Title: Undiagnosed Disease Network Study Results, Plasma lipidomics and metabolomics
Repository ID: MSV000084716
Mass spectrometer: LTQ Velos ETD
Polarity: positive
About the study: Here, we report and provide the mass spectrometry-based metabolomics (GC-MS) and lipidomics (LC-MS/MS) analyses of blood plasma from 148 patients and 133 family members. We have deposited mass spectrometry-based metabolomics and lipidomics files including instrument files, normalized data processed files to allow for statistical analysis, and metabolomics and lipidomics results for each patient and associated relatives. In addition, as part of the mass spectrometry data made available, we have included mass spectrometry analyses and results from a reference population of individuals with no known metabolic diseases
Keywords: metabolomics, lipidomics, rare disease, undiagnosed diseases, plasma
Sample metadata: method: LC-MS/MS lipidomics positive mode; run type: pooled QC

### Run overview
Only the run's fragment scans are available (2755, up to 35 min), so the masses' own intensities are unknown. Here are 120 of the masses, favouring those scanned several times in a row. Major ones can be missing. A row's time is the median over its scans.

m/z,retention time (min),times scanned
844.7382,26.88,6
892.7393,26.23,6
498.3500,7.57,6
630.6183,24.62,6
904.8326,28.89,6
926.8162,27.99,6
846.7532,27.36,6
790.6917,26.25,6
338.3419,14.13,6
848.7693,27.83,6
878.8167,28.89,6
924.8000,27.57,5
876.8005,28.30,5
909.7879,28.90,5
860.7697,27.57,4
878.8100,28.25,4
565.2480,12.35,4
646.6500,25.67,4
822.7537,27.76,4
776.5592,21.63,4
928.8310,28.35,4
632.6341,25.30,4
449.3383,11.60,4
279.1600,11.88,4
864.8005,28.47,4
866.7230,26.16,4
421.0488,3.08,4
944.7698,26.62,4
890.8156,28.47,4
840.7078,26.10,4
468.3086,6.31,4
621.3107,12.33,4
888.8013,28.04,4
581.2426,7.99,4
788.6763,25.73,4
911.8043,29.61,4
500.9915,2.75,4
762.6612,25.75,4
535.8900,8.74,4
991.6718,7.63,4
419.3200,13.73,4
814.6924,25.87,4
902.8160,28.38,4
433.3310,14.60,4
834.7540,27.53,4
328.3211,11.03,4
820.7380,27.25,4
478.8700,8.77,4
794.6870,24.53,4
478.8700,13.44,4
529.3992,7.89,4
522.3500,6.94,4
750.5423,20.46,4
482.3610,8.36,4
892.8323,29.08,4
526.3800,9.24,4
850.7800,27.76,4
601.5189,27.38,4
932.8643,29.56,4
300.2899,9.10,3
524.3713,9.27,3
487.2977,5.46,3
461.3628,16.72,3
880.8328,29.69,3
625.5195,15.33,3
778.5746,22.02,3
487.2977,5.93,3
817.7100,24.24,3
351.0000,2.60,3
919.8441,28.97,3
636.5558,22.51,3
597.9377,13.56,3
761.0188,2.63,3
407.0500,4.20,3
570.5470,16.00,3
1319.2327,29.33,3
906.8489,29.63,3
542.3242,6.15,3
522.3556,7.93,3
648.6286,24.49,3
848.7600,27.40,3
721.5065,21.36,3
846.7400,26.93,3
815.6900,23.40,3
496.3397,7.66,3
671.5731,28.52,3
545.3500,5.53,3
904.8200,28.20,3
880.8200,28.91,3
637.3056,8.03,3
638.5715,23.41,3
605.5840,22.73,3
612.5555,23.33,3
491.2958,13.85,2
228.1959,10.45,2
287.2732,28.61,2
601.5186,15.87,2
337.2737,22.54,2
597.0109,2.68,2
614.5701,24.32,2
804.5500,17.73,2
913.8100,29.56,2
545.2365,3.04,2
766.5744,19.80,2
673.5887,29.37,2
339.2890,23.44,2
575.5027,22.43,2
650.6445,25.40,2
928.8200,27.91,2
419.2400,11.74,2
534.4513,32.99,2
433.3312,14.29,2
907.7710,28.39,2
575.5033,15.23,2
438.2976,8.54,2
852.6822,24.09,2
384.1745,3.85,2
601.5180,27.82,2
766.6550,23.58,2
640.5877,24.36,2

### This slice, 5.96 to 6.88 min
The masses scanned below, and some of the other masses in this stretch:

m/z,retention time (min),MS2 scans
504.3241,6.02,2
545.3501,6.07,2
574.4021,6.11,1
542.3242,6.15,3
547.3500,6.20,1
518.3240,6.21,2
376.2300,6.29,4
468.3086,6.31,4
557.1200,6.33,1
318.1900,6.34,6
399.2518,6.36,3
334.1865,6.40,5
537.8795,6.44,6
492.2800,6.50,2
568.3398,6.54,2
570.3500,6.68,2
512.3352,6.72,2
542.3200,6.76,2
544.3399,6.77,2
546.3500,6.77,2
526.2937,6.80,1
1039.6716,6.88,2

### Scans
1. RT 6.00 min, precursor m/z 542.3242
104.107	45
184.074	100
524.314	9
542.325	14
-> [M+H]+ of LPC 20:5, C28H48NO7P (rule-based lipid annotation).
Peak formulas, by exact mass: 542.325 C28H49NO7P+ (precursor); 524.314 C28H47NO6P+ (H2O lost); 184.074 C5H15NO4P+; 104.107 C5H14NO+

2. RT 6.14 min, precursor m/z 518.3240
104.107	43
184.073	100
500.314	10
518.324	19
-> Fragments are those of a lysophosphatidylcholine. Mass fits LPC 18:3, C26H48NO7P, as [M+H]+.
Peak formulas, by exact mass: 518.324 C26H49NO7P+ (precursor); 500.314 C26H47NO6P+ (H2O lost); 184.073 C5H15NO4P+; 104.107 C5H14NO+

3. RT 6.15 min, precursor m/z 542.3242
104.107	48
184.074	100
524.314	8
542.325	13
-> Fragments are those of a lysophosphatidylcholine. Mass fits LPC 20:5, C28H48NO7P, as [M+H]+.
Peak formulas, by exact mass: 542.325 C28H49NO7P+ (precursor); 524.314 C28H47NO6P+ (H2O lost); 184.074 C5H15NO4P+; 104.107 C5H14NO+

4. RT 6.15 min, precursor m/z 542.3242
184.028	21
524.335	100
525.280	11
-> Best ion formula, uncertain: C28H49NO7P+. A better scan would help confirm this. Some main peaks are unassigned, so the spectrum may be mixed.

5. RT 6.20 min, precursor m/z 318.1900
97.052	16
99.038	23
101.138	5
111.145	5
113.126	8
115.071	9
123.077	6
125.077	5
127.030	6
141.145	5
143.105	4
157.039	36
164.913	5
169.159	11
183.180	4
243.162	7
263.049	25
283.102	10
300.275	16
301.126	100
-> Composition C15H28NO6+; not identified further. A better scan would help confirm this. Some main peaks are unassigned, so the spectrum may be mixed.

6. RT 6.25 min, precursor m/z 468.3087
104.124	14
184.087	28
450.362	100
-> Composition C22H47NO7P+; not identified further. A better scan would help confirm this. Some main peaks are unassigned, so the spectrum may be mixed.

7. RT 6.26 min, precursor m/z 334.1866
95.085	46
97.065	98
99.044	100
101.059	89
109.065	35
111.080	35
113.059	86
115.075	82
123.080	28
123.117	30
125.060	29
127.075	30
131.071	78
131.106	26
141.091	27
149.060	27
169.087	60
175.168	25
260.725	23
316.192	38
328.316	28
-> C15H28NO7+; most likely C15H24O7 as [M+NH4]+. No structure assigned. A better scan would help confirm this. Estimated probability 0.70.
Peak formulas, by exact mass: 169.087 C9H13O3+; 149.060 C9H9O2+; 141.091 C8H13O2+; 131.106 C7H15O2+; 131.071 C6H11O3+; 127.075 C7H11O2+; 125.060 C7H9O2+; 123.117 C9H15+; 123.080 C8H11O+; 115.075 C6H11O2+; 113.059 C6H9O2+; 111.080 C7H11O+; 109.065 C7H9O+; 101.059 C5H9O2+; 99.044 C5H7O2+; 97.065 C6H9O+; 95.085 C7H11+

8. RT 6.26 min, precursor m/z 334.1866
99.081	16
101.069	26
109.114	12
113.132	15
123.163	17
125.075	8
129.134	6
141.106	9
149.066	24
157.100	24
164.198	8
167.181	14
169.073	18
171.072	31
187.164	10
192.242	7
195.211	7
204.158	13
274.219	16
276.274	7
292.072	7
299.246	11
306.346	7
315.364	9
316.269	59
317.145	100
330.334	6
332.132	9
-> Best ion formula, uncertain: C15H28NO7+. A better scan would help confirm this.

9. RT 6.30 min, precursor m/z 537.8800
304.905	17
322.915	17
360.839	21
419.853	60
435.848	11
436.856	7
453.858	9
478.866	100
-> Likely inorganic or metal-containing ion. Estimated probability 0.80.

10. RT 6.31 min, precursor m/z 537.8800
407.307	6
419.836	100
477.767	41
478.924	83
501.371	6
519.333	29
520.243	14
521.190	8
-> Likely inorganic or metal-containing ion. A better scan would help confirm this. Estimated probability 0.78.

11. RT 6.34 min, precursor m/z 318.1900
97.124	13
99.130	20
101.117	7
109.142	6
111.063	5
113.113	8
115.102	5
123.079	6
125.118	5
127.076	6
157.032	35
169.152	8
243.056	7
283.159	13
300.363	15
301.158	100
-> Composition C15H28NO6+; not identified further. A better scan would help confirm this. Some main peaks are unassigned, so the spectrum may be mixed.

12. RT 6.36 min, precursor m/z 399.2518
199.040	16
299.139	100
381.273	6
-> Composition C18H40O7P+; not identified further. A better scan would help confirm this. Some main peaks are unassigned, so the spectrum may be mixed.

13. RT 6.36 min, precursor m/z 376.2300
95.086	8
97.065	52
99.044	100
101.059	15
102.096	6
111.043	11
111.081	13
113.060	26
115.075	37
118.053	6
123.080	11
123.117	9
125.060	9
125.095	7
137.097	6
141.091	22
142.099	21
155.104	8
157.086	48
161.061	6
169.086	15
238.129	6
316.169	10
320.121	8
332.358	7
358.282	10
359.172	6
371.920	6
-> Ranked ion formulas (unconfirmed): C16H35NNaO7+, score 0.69. Top candidate: [M+Na]+ of C16H35NO7. If C16H35NNaO7+: assigned ions: 238.129 C9H20NO6+, 169.086 C9H13O3+, 157.086 C8H13O3+, 155.104 C7H16NaO2+, 141.091 C8H13O2+, 137.097 C9H13O+, 125.060 C7H9O2+, 123.117 C9H15+, 123.080 C8H11O+, 115.075 C6H11O2+, 113.060 C6H9O2+, 111.081 C7H11O+, 111.043 C6H7O2+, 101.059 C5H9O2+, 99.044 C5H7O2+, 97.065 C6H9O+, 95.086 C7H11+.

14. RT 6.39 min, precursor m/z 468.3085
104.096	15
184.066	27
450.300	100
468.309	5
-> Composition C22H47NO7P+; not identified further. A better scan would help confirm this.

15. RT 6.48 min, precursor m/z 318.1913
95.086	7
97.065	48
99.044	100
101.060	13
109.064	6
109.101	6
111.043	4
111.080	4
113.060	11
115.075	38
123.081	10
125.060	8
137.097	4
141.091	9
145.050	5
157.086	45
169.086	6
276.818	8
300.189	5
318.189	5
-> Composition C15H28NO6+; not identified further. Estimated probability 0.98.
Peak formulas, by exact mass: 318.189 C15H28NO6+ (precursor); 169.086 C9H13O3+; 157.086 C8H13O3+; 145.050 C6H9O4+; 141.091 C8H13O2+; 137.097 C9H13O+; 125.060 C7H9O2+; 123.081 C8H11O+; 115.075 C6H11O2+; 113.060 C6H9O2+; 111.080 C7H11O+; 111.043 C6H7O2+; 109.101 C8H13+; 109.064 C7H9O+; 101.060 C5H9O2+; 99.044 C5H7O2+; 97.065 C6H9O+; 95.086 C7H11+

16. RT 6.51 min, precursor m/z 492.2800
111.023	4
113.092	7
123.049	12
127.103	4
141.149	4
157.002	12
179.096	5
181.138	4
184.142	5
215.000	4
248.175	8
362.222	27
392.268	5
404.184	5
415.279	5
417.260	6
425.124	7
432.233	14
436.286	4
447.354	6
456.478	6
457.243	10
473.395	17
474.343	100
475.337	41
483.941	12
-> Composition C23H42NO10+; not identified further. A better scan would help confirm this.

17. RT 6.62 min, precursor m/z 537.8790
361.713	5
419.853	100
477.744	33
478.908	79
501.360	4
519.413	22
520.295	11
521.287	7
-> Likely inorganic or metal-containing ion. A better scan would help confirm this. Estimated probability 0.78.

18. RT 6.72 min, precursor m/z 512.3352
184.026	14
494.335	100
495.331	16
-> Composition C24H51NO8P+; not identified further. A better scan would help confirm this. Some main peaks are unassigned, so the spectrum may be mixed.

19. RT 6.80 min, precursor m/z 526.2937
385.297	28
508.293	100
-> Best ion formula, uncertain: C30H36N7O2+. A better scan would help confirm this.

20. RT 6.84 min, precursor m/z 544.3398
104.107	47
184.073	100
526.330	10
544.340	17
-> LPC 20:4, C28H50NO7P, [M+H]+; lysophosphatidylcholine by its class-specific fragments. Double-bond position and branching are not determined.
Peak formulas, by exact mass: 544.340 C28H51NO7P+ (precursor); 526.330 C28H49NO6P+ (H2O lost); 184.073 C5H15NO4P+; 104.107 C5H14NO+

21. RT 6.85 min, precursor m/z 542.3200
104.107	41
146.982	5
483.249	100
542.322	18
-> C26H50NNaO7P+; most likely C26H50NO7P as [M+Na]+. No structure assigned. Estimated probability 0.99.
Peak formulas, by exact mass: 542.322 C26H50NNaO7P+ (precursor); 483.249 C23H41NaO7P+ (C3H9N lost); 146.982 C2H5NaO4P+; 104.107 C5H14NO+

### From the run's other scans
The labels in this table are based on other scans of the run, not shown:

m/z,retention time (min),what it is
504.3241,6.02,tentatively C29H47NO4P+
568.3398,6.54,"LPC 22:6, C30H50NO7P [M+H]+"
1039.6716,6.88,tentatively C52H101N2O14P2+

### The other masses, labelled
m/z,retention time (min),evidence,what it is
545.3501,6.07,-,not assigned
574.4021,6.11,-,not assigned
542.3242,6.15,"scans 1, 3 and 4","LPC 20:5, C28H48NO7P [M+H]+"
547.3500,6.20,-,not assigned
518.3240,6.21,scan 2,"LPC 18:3, C26H48NO7P [M+H]+"
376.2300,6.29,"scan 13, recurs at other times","not assigned (perhaps background, or a peak's tail)"
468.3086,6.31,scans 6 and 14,probably C22H47NO7P+ (the spectrum may be mixed)
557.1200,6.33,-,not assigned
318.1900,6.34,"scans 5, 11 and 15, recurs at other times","probably C15H28NO6+ (the spectrum may be mixed) (perhaps background, or a peak's tail)"
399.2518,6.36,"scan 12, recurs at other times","probably C18H40O7P+ (the spectrum may be mixed) (perhaps background, or a peak's tail)"
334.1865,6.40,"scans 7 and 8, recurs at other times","probably C15H24O7 [M+NH4]+ (perhaps background, or a peak's tail)"
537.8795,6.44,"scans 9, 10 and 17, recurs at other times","probably an inorganic or metal-containing ion (perhaps background, or a peak's tail)"
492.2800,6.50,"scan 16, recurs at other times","probably C23H42NO10+ (perhaps background, or a peak's tail)"
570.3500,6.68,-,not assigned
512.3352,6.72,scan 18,probably C24H51NO8P+ (the spectrum may be mixed)
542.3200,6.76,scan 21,probably C26H50NO7P [M+Na]+
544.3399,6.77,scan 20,"LPC 20:4, C28H50NO7P [M+H]+"
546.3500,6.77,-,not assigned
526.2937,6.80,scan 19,tentatively C30H36N7O2+